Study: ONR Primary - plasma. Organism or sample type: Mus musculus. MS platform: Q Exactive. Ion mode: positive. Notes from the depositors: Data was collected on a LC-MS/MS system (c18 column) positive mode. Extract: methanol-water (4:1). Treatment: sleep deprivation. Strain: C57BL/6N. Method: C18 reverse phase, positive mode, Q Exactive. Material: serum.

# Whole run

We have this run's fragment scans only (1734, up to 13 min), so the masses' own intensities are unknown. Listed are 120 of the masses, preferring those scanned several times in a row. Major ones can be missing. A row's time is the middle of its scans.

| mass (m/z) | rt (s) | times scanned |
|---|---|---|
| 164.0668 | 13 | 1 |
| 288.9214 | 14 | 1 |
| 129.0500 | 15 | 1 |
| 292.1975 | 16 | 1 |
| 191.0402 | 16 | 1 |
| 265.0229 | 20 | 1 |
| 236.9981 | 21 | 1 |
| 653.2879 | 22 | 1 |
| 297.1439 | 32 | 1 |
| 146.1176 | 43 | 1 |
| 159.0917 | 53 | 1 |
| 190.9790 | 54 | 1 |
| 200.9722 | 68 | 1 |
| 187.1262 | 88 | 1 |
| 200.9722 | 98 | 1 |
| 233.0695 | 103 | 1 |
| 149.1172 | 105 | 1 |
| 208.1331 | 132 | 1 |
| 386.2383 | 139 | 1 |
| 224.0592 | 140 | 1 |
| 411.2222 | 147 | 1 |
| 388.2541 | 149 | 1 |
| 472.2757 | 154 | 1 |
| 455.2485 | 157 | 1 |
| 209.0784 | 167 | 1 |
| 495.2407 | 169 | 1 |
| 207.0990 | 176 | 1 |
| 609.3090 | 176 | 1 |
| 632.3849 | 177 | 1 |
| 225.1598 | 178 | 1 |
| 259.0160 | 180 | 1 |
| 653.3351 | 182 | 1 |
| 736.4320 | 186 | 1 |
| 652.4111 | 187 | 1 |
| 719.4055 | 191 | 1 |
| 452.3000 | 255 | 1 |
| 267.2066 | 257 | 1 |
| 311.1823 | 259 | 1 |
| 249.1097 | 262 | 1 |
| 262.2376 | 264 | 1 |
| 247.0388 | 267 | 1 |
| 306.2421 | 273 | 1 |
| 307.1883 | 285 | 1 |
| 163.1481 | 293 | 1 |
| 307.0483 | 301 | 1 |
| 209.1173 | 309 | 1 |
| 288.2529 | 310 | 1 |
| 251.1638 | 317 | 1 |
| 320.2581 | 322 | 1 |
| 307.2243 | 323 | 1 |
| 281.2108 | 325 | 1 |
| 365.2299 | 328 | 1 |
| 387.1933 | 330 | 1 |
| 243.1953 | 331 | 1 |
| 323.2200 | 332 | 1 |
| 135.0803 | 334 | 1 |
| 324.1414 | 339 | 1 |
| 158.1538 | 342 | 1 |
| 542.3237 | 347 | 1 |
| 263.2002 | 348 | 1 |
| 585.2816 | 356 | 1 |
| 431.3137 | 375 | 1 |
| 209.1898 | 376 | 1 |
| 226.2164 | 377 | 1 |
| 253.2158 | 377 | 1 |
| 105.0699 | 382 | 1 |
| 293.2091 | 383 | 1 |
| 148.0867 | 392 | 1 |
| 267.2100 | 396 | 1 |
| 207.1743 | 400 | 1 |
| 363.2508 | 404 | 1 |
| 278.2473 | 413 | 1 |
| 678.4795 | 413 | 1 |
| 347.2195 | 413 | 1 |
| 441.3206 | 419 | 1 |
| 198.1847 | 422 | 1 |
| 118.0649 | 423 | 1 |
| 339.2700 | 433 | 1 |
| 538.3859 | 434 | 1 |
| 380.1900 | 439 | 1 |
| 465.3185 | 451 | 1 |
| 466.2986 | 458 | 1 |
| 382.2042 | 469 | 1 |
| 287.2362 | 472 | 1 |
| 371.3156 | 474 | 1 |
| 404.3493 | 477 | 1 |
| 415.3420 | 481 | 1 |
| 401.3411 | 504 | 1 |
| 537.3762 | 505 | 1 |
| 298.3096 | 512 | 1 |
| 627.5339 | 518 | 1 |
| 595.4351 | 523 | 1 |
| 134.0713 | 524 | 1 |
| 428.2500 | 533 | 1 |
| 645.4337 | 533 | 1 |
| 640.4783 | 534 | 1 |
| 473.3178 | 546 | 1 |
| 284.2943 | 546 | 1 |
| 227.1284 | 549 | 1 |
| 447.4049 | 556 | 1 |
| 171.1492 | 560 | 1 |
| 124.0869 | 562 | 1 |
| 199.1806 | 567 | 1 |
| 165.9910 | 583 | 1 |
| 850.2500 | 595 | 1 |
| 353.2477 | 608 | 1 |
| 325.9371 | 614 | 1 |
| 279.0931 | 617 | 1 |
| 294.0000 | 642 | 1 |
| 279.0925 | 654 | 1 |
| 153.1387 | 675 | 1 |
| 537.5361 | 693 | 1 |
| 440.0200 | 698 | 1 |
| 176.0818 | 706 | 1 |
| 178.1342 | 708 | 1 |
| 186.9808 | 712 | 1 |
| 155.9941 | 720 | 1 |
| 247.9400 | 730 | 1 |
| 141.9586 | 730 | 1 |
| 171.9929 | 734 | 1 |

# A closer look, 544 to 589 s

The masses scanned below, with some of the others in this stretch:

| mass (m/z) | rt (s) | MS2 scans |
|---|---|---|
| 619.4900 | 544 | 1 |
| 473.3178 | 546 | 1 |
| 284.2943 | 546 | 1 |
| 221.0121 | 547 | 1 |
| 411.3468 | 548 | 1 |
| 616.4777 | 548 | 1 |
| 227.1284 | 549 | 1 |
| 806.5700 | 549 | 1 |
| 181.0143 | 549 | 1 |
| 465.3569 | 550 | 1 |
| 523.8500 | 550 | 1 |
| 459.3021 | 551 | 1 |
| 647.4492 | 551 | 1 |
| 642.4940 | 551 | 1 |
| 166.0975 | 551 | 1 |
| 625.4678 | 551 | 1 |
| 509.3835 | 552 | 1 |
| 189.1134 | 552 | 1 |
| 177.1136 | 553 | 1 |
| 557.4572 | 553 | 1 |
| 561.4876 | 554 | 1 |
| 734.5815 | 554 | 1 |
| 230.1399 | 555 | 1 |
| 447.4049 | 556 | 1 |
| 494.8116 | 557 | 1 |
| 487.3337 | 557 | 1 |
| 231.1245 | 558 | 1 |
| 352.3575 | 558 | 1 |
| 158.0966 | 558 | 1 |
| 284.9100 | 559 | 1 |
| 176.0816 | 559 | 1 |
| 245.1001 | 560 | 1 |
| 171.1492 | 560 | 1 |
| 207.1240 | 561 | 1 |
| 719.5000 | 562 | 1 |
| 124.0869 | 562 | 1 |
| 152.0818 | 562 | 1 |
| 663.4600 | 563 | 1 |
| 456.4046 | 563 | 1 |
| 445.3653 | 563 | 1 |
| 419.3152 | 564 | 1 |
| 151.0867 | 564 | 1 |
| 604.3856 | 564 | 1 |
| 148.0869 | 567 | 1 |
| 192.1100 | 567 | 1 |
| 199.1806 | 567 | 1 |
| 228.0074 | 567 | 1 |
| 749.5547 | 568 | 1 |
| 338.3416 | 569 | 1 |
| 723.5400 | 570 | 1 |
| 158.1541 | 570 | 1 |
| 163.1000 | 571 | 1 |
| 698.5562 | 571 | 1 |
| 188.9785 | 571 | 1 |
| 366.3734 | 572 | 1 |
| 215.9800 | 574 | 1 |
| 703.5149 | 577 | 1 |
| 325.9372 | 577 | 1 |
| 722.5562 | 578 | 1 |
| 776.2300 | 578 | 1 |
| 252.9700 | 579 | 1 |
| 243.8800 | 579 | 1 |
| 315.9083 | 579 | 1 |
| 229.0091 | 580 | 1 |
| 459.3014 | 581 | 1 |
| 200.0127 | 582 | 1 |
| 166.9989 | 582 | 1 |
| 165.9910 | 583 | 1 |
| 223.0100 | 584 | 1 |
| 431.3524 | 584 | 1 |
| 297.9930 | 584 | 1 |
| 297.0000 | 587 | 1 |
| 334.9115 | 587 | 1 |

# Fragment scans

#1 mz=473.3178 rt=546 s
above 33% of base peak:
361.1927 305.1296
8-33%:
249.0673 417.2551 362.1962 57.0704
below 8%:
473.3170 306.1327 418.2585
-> C29H46O3P+; most likely C29H45O3P as [M+H]+. No structure assigned. Class: Benzene and substituted derivatives.
Fragment ions:
- m/z 473.3170 C29H46O3P+ precursor
- m/z 417.2551 C25H38O3P+ loss of C4H8
- m/z 361.1927 C21H30O3P+
- m/z 305.1296 C17H22O3P+
- m/z 249.0673 C13H14O3P+
- m/z 57.0704 C4H9+
Possible structures for C29H45O3P [M+H]+ (probability):
- CC(C)(C)c1ccc(OP(C)(=O)Oc2ccc(C(C)(C)C)cc2C(C)(C)C)c(C(C)(C)C)c1 (25%)
- bis(2,4-ditert-butylphenyl) methyl phosphite, COP(Oc1ccc(C(C)(C)C)cc1C(C)(C)C)Oc1ccc(C(C)(C)C)cc1C(C)(C)C (14%)
- Cc1cc(C(C)(C)C)c(OP(O)Oc2ccc(C(C)(C)C)cc2C(C)(C)C)c(C(C)(C)C)c1 (11%)
- not listed (50%)

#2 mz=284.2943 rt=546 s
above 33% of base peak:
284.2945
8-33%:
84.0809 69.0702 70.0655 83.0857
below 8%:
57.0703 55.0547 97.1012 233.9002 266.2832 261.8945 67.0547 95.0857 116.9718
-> C18H38NO+; most likely C18H37NO as [M+H]+. No structure assigned.
Fragment ions:
- m/z 284.2945 C18H38NO+ precursor
- m/z 266.2832 C18H36N+ loss of H2O
- m/z 97.1012 C7H13+
- m/z 95.0857 C7H11+
- m/z 84.0809 C5H10N+
- m/z 83.0857 C6H11+
- m/z 70.0655 C4H8N+
- m/z 69.0702 C5H9+
- m/z 67.0547 C5H7+
- m/z 57.0703 C4H9+
- m/z 55.0547 C4H7+
Possible structures for C18H37NO [M+H]+ (probability):
- N-octadecylidenehydroxylamine, CCCCCCCCCCCCCCCCCC=NO (18%)
- not listed (82%)

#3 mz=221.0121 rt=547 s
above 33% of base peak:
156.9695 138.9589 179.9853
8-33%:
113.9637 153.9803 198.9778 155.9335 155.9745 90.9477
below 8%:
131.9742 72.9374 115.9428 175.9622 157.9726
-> Reads as inorganic or metal-containing ion.

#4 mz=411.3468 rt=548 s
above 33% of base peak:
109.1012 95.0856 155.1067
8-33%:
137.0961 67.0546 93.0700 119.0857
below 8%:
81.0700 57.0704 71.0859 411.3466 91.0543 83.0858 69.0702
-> C25H47O4+; most likely C25H46O4 as [M+H]+. No structure assigned.
Fragment ions:
- m/z 411.3466 C25H47O4+ precursor
- m/z 155.1067 C9H15O2+
- m/z 137.0961 C9H13O+
- m/z 119.0857 C9H11+
- m/z 109.1012 C8H13+
- m/z 95.0856 C7H11+
- m/z 93.0700 C7H9+
- m/z 91.0543 C7H7+
- m/z 81.0700 C6H9+
- m/z 71.0859 C5H11+
- m/z 67.0546 C5H7+
- m/z 57.0704 C4H9+
Possible structures for C25H46O4 [M+H]+ (probability):
- CCCCCCCCCCCCCCCC(=O)OC1CC(=O)OC(C(C)C)C1C (in silico) (7%)
- CCCCCCCCCCCCCCCC(=O)OCC1(CC(=O)O)CCCCC1 (in silico) (3%)
- CCCCCCCCCCCCCCCC(=O)OC1CC(=O)OC(C(C)CC)C1 (in silico) (3%)
- not listed (87%)

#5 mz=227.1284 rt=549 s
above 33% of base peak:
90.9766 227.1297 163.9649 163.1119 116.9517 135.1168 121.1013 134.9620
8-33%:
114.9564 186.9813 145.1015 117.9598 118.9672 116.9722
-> Precursor loses CH2O2 + H2O to 163.1119. By mass alone: 163.1119 C11H15O+, 135.1168 C10H15+, 121.1013 C9H13+.

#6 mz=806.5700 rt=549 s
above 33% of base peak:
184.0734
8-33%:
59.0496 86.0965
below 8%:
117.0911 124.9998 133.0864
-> Fragments are those of a phosphatidylcholine. Mass fits PC 38:6, C46H80NO8P, as [M+H]+. Sum composition; the individual chains are not resolved.
Fragment ions:
- m/z 184.0734 C5H15NO4P+
- m/z 86.0965 C5H12N+
- m/z 59.0496 C3H7O+

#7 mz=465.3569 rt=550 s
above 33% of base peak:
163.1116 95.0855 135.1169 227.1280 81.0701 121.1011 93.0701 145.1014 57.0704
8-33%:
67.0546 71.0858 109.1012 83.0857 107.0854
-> Ion formula C28H49O5+; adduct and structure open.
Fragment ions:
- m/z 227.1280 C12H19O4+
- m/z 163.1116 C11H15O+
- m/z 145.1014 C11H13+
- m/z 135.1169 C10H15+
- m/z 121.1011 C9H13+
- m/z 109.1012 C8H13+
- m/z 107.0854 C8H11+
- m/z 95.0855 C7H11+
- m/z 93.0701 C7H9+
- m/z 83.0857 C6H11+
- m/z 81.0701 C6H9+
- m/z 71.0858 C5H11+
- m/z 67.0546 C5H7+
- m/z 57.0704 C4H9+

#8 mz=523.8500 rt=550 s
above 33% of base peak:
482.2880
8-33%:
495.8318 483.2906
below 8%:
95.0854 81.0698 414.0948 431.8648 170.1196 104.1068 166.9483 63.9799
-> By mass alone: 95.0854 C7H11+, 81.0698 C6H9+.

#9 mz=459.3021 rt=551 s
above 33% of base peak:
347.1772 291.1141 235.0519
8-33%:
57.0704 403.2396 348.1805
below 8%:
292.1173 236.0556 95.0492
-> C28H44O3P+; most likely C28H43O3P as [M+H]+. No structure assigned. Class: Benzene and substituted derivatives.
Fragment ions:
- m/z 403.2396 C24H36O3P+ loss of C4H8
- m/z 347.1772 C20H28O3P+
- m/z 291.1141 C16H20O3P+
- m/z 235.0519 C12H12O3P+
- m/z 57.0704 C4H9+
Possible structures for C28H43O3P [M+H]+ (probability):
- bis(2,4-ditert-butylphenyl) hydrogen phosphite, CC(C)(C)c1ccc(OP(O)Oc2ccc(C(C)(C)C)cc2C(C)(C)C)c(C(C)(C)C)c1 (31%)
- bis(3,5-ditert-butylphenyl) hydrogen phosphite, CC(C)(C)c1cc(OP(O)Oc2cc(C(C)(C)C)cc(C(C)(C)C)c2)cc(C(C)(C)C)c1 (3%)
- bis(3,4-ditert-butylphenyl) hydrogen phosphite, CC(C)(C)c1ccc(OP(O)Oc2ccc(C(C)(C)C)c(C(C)(C)C)c2)cc1C(C)(C)C (3%)
- not listed (63%)

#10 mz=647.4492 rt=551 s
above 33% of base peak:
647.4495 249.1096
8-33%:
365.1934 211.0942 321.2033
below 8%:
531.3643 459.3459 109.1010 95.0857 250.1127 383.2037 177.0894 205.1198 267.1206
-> C36H64NaO8+; most likely C36H64O8 as [M+Na]+. No structure assigned.
Fragment ions:
- m/z 647.4495 C36H64NaO8+ precursor
- m/z 531.3643 C30H52NaO6+
- m/z 383.2037 C18H32NaO7+
- m/z 365.1934 C18H30NaO6+
- m/z 321.2033 C17H30NaO4+
- m/z 249.1096 C12H18NaO4+
- m/z 211.0942 C9H16NaO4+
- m/z 205.1198 C11H18NaO2+
- m/z 177.0894 C9H14NaO2+
- m/z 109.1010 C8H13+
- m/z 95.0857 C7H11+

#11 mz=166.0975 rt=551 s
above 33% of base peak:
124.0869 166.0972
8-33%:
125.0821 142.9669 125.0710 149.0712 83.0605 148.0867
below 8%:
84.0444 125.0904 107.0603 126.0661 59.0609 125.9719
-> C8H12N3O+; most likely C8H11N3O as [M+H]+. No structure assigned.
Fragment ions:
- m/z 166.0972 C8H12N3O+ precursor
- m/z 149.0712 C8H9N2O+ loss of NH3
- m/z 148.0867 C8H10N3+ loss of H2O
- m/z 126.0661 C5H8N3O+ loss of C3H4
- m/z 125.0710 C6H9N2O+ loss of C2H3N
- m/z 124.0869 C6H10N3+ loss of C2H2O
- m/z 107.0603 C6H7N2+ loss of C2H5NO
- m/z 84.0444 C4H6NO+ loss of C4H6N2
- m/z 83.0605 C4H7N2+ loss of C4H5NO
Possible structures for C8H11N3O [M+H]+ (probability):
- N-(2,5-dimethylpyrimidin-4-yl)acetamide, CC(=O)Nc1nc(C)ncc1C (in silico) (9%)
- CC(=O)Nc1cnc(C)nc1C (in silico) (4%)
- CC(=O)Nc1nc(C)cnc1C (in silico) (4%)
- not listed (83%)

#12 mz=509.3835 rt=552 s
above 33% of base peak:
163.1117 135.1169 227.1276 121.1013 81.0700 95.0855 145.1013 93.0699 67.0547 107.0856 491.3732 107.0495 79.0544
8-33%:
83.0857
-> C30H53O6+; most likely C30H52O6 as [M+H]+. No structure assigned. Class: Fatty Acyls.
Fragment ions:
- m/z 491.3732 C30H51O5+ loss of H2O
- m/z 227.1276 C12H19O4+
- m/z 163.1117 C11H15O+
- m/z 145.1013 C11H13+
- m/z 135.1169 C10H15+
- m/z 121.1013 C9H13+
- m/z 107.0856 C8H11+
- m/z 107.0495 C7H7O+
- m/z 95.0855 C7H11+
- m/z 93.0699 C7H9+
- m/z 83.0857 C6H11+
- m/z 81.0700 C6H9+
- m/z 79.0544 C6H7+
- m/z 67.0547 C5H7+

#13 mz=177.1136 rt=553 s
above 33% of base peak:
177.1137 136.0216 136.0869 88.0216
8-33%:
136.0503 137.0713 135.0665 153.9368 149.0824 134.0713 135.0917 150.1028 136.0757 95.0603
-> Tentative composition C9H13N4+. This scan alone may not settle the call.

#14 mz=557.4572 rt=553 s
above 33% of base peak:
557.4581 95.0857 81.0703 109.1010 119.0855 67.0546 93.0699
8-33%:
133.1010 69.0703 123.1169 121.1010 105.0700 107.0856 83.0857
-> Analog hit: DG 36:6 | [M+H]+ | delta -56.0262 | -C3H4O. 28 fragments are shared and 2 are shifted. Likely C36H60O4, observed as [M+H]+. The formula is firmer than the structure.
Fragment ions:
- m/z 557.4581 C36H61O4+ precursor
- m/z 133.1010 C10H13+
- m/z 123.1169 C9H15+
- m/z 121.1010 C9H13+
- m/z 119.0855 C9H11+
- m/z 109.1010 C8H13+
- m/z 107.0856 C8H11+
- m/z 105.0700 C8H9+
- m/z 95.0857 C7H11+
- m/z 93.0699 C7H9+
- m/z 83.0857 C6H11+
- m/z 81.0703 C6H9+
- m/z 69.0703 C5H9+
- m/z 67.0546 C5H7+

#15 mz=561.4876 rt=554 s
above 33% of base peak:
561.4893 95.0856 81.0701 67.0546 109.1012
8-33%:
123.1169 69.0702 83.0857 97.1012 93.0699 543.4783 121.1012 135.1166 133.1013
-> Ion formula C36H65O4+; adduct and structure open.
Fragment ions:
- m/z 561.4893 C36H65O4+ precursor
- m/z 543.4783 C36H63O3+ loss of H2O
- m/z 135.1166 C10H15+
- m/z 133.1013 C10H13+
- m/z 123.1169 C9H15+
- m/z 121.1012 C9H13+
- m/z 109.1012 C8H13+
- m/z 97.1012 C7H13+
- m/z 95.0856 C7H11+
- m/z 93.0699 C7H9+
- m/z 83.0857 C6H11+
- m/z 81.0701 C6H9+
- m/z 69.0702 C5H9+
- m/z 67.0546 C5H7+

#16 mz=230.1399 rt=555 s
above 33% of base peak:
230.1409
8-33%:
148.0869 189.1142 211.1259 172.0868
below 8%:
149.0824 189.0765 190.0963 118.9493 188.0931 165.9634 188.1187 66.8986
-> Ion formula C12H16N5+; adduct and structure open. Class: Diazines.
Fragment ions:
- m/z 230.1409 C12H16N5+ precursor
- m/z 189.1142 C10H13N4+ loss of C2H3N
- m/z 188.1187 C11H14N3+ loss of CH2N2
- m/z 188.0931 C9H10N5+ loss of C3H6
- m/z 172.0868 C10H10N3+ loss of C2H6N2
- m/z 149.0824 C7H9N4+ loss of C5H7N
- m/z 148.0869 C8H10N3+ loss of C4H6N2

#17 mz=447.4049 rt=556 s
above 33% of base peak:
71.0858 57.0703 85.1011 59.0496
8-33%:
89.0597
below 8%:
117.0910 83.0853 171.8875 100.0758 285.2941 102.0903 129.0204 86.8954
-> C26H55O5+; most likely C26H54O5 as [M+H]+. No structure assigned. Class: Organooxygen compounds.
Fragment ions:
- m/z 117.0910 C6H13O2+
- m/z 85.1011 C6H13+
- m/z 83.0853 C6H11+
- m/z 71.0858 C5H11+
- m/z 59.0496 C3H7O+
- m/z 57.0703 C4H9+
Possible structures for C26H54O5 [M+H]+ (probability):
- CCCCCCCCCCCCCCOCC(C)OCC(C)OCC(C)OCC(C)O (in silico) (16%)
- 2-[2-[2-(2-octadecoxyethoxy)ethoxy]ethoxy]ethanol, CCCCCCCCCCCCCCCCCCOCCOCCOCCOCCO (5%)
- not listed (79%)

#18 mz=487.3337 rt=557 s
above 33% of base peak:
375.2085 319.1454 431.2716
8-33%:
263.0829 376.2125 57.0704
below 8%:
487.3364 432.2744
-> C30H48O3P+; most likely C30H47O3P as [M+H]+. No structure assigned. Class: Benzene and substituted derivatives.
Fragment ions:
- m/z 487.3364 C30H48O3P+ precursor
- m/z 431.2716 C26H40O3P+ loss of C4H8
- m/z 375.2085 C22H32O3P+
- m/z 319.1454 C18H24O3P+
- m/z 263.0829 C14H16O3P+
- m/z 57.0704 C4H9+
Possible structures for C30H47O3P [M+H]+ (probability):
- CCP(=O)(Oc1ccc(C(C)(C)C)cc1C(C)(C)C)Oc1ccc(C(C)(C)C)cc1C(C)(C)C (in silico) (8%)
- bis(2,4-ditert-butyl-6-methylphenyl) hydrogen phosphite, Cc1cc(C(C)(C)C)cc(C(C)(C)C)c1OP(O)Oc1c(C)cc(C(C)(C)C)cc1C(C)(C)C (6%)
- bis(2,4-ditert-butylphenyl) ethyl phosphite, CCOP(Oc1ccc(C(C)(C)C)cc1C(C)(C)C)Oc1ccc(C(C)(C)C)cc1C(C)(C)C (4%)
- bis(2,6-ditert-butyl-4-methylphenyl) hydrogen phosphite, Cc1cc(C(C)(C)C)c(OP(O)Oc2c(C(C)(C)C)cc(C)cc2C(C)(C)C)c(C(C)(C)C)c1 (4%)
- not listed (78%)

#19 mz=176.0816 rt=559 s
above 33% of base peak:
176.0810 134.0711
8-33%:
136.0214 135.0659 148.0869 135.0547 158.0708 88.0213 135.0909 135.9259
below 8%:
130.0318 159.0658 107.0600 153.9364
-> Ion formula C9H10N3O+; adduct and structure open.
Fragment ions:
- m/z 176.0810 C9H10N3O+ precursor
- m/z 158.0708 C9H8N3+ loss of H2O
- m/z 148.0869 C8H10N3+ loss of CO
- m/z 135.0547 C7H7N2O+ loss of C2H3N
- m/z 134.0711 C7H8N3+ loss of C2H2O
- m/z 107.0600 C6H7N2+ loss of C3H3NO

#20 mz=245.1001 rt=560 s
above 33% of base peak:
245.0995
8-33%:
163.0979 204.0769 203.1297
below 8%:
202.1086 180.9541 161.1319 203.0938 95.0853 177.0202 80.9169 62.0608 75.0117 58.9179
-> By mass alone: 163.0979 C8H11N4+, 95.0853 C7H11+.

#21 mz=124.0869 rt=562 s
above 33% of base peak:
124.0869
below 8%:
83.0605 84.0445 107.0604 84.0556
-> Ion formula C6H10N3+; adduct and structure open. Class: Diazines.
Fragment ions:
- m/z 124.0869 C6H10N3+ precursor
- m/z 107.0604 C6H7N2+ loss of NH3
- m/z 84.0556 C3H6N3+ loss of C3H4
- m/z 83.0605 C4H7N2+ loss of C2H3N

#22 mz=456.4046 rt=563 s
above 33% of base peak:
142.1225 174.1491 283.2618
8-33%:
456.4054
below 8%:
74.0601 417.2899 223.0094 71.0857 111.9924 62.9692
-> Tentative composition C27H54NO4+.
Fragment ions:
- m/z 456.4054 C27H54NO4+ precursor
- m/z 174.1491 C9H20NO2+
- m/z 142.1225 C8H16NO+
- m/z 74.0601 C3H8NO+
- m/z 71.0857 C5H11+

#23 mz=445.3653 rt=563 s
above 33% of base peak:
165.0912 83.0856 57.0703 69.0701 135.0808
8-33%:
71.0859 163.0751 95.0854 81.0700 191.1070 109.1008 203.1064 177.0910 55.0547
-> Ion formula C29H49O3+; adduct and structure open. Class: Prenol lipids.
Fragment ions:
- m/z 203.1064 C13H15O2+
- m/z 191.1070 C12H15O2+
- m/z 177.0910 C11H13O2+
- m/z 165.0912 C10H13O2+
- m/z 163.0751 C10H11O2+
- m/z 135.0808 C9H11O+
- m/z 109.1008 C8H13+
- m/z 95.0854 C7H11+
- m/z 83.0856 C6H11+
- m/z 81.0700 C6H9+
- m/z 71.0859 C5H11+
- m/z 69.0701 C5H9+
- m/z 57.0703 C4H9+
- m/z 55.0547 C4H7+

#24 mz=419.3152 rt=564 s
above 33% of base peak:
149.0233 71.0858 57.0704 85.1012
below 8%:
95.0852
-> Ion C26H43O4+; neutral C26H42O4, RDBE 6; structure open.
Fragment ions:
- m/z 149.0233 C8H5O3+
- m/z 95.0852 C7H11+
- m/z 85.1012 C6H13+
- m/z 71.0858 C5H11+
- m/z 57.0704 C4H9+

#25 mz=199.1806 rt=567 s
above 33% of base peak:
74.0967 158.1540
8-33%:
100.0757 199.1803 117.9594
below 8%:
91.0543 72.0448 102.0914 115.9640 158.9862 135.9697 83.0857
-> Ion formula C11H23N2O+; adduct and structure open. Class: Organic carbonic acids and derivatives.
Fragment ions:
- m/z 199.1803 C11H23N2O+ precursor
- m/z 158.1540 C9H20NO+ loss of C2H3N
- m/z 102.0914 C5H12NO+ loss of C6H11N
- m/z 100.0757 C5H10NO+ loss of C6H13N
- m/z 91.0543 C7H7+
- m/z 74.0967 C4H12N+
- m/z 72.0448 C3H6NO+

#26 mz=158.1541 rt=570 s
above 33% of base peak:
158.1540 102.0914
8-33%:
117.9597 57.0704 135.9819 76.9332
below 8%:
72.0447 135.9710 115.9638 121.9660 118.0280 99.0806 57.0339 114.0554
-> Ion formula C9H20NO+; adduct and structure open. May be an in-source fragment.
Fragment ions:
- m/z 158.1540 C9H20NO+ precursor
- m/z 102.0914 C5H12NO+ loss of C4H8
- m/z 99.0806 C6H11O+ loss of C3H9N
- m/z 72.0447 C3H6NO+ loss of C6H14
- m/z 57.0704 C4H9+

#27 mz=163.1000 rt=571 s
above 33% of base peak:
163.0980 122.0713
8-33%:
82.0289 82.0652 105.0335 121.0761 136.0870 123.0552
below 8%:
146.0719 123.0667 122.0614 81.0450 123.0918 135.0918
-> Ion formula C8H11N4+; adduct and structure open.
Fragment ions:
- m/z 163.0980 C8H11N4+ precursor
- m/z 146.0719 C8H8N3+ loss of NH3
- m/z 136.0870 C7H10N3+ loss of HCN
- m/z 123.0918 C7H11N2+ loss of CN2
- m/z 123.0667 C5H7N4+ loss of C3H4
- m/z 122.0713 C6H8N3+ loss of C2H3N
- m/z 121.0761 C7H9N2+ loss of CH2N2
- m/z 82.0652 C5H8N+ loss of C3H3N3
- m/z 81.0450 C4H5N2+ loss of C4H6N2

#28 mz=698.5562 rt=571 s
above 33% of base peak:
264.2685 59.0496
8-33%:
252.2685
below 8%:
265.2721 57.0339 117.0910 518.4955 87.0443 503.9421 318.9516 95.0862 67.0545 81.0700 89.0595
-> hexosylceramide; HexCer 18:1;O2/16:1; C40H75NO8; [M+H]+.
Fragment ions:
- m/z 264.2685 C18H34N+
- m/z 252.2685 C17H34N+
- m/z 117.0910 C6H13O2+
- m/z 87.0443 C4H7O2+
- m/z 59.0496 C3H7O+
- m/z 57.0339 C3H5O+

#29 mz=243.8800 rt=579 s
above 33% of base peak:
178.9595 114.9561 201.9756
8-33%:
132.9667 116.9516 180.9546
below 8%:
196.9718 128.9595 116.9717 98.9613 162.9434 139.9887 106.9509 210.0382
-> Reads as inorganic or metal-containing ion.

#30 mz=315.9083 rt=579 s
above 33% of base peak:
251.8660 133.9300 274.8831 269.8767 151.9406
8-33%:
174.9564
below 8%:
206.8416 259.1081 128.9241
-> Reads as inorganic or metal-containing ion.

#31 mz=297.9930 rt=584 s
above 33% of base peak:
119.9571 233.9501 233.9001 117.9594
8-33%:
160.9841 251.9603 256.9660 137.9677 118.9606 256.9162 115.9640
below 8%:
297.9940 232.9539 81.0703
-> Reads as inorganic or metal-containing ion.

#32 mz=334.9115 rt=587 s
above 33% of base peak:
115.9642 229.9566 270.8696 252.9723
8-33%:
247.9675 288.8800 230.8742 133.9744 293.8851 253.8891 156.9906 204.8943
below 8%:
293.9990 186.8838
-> Reads as inorganic or metal-containing ion.

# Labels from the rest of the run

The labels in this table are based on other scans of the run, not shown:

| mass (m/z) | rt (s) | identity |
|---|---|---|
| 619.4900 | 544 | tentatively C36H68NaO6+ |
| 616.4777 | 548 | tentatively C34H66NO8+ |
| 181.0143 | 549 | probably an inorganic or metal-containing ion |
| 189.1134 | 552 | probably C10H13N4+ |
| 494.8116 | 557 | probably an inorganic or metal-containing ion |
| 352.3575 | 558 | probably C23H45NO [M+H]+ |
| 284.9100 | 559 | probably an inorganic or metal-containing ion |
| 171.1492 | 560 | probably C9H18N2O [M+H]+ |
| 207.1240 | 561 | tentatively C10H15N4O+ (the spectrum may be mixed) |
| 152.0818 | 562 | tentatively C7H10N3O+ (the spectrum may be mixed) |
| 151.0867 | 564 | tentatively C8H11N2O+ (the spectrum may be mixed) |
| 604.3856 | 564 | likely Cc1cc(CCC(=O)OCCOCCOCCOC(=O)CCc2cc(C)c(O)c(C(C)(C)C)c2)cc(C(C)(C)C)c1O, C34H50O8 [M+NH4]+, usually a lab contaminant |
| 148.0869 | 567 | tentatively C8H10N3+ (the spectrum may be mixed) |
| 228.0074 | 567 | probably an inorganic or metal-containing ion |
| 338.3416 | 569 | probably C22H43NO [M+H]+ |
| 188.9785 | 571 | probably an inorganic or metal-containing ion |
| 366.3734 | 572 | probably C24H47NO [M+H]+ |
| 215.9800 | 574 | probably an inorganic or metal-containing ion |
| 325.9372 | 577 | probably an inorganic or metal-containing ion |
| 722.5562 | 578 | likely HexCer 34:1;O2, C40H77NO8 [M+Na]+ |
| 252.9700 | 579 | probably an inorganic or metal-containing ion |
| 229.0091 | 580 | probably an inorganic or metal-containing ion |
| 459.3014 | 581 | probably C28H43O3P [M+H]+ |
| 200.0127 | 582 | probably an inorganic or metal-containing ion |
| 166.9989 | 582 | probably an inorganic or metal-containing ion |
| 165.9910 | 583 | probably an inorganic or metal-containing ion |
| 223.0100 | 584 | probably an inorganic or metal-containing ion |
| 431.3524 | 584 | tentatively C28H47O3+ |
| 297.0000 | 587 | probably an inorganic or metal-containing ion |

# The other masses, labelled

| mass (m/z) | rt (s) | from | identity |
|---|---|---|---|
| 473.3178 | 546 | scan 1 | probably C29H45O3P [M+H]+ |
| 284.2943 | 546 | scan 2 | probably C18H37NO [M+H]+ |
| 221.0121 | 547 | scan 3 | probably an inorganic or metal-containing ion |
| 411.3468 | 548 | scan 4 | probably C25H46O4 [M+H]+ |
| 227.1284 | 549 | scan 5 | unlabelled |
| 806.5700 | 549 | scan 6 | PC 38:6, C46H80NO8P [M+H]+ |
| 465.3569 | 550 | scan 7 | C28H49O5+ |
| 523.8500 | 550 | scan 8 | unlabelled |
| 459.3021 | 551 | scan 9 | probably C28H43O3P [M+H]+ |
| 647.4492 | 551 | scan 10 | probably C36H64O8 [M+Na]+ |
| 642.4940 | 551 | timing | probably [M+NH4]+ of the molecule that gives 647.4492 (C36H64O8) |
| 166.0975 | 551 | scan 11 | probably C8H11N3O [M+H]+ |
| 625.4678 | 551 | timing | probably [M+H]+ of the molecule that gives 647.4492 (C36H64O8) |
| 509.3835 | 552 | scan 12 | probably C30H52O6 [M+H]+ |
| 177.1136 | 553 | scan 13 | tentatively C9H13N4+ |
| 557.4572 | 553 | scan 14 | probably C36H60O4 [M+H]+ |
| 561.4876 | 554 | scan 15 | C36H65O4+ |
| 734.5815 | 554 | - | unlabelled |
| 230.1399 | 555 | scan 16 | C12H16N5+ |
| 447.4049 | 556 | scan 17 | probably C26H54O5 [M+H]+ |
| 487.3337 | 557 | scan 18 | probably C30H47O3P [M+H]+ |
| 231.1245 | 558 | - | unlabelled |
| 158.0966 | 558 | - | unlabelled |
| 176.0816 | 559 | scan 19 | C9H10N3O+ |
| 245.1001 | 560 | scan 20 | unlabelled |
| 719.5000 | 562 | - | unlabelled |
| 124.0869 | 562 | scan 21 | C6H10N3+ |
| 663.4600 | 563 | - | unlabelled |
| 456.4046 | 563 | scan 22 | tentatively C27H54NO4+ |
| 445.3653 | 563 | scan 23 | C29H49O3+ |
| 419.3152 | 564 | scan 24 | C26H43O4+ |
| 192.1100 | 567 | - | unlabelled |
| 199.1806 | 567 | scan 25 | C11H23N2O+ |
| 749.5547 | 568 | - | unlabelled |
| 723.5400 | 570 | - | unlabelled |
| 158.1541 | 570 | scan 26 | C9H20NO+ |
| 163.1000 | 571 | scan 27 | C8H11N4+ |
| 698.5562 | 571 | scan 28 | HexCer 18:1;O2/16:1, C40H75NO8 [M+H]+ |
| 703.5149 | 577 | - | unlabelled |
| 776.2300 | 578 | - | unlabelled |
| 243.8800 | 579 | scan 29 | probably an inorganic or metal-containing ion |
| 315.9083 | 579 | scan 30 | probably an inorganic or metal-containing ion |
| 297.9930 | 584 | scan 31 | probably an inorganic or metal-containing ion |
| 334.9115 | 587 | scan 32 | probably an inorganic or metal-containing ion |

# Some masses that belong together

- At 551 s, 3 masses probably come from one molecule, C36H64O8: 647.4492 [M+Na]+, 625.4678 [M+H]+ and 642.4940 [M+NH4]+.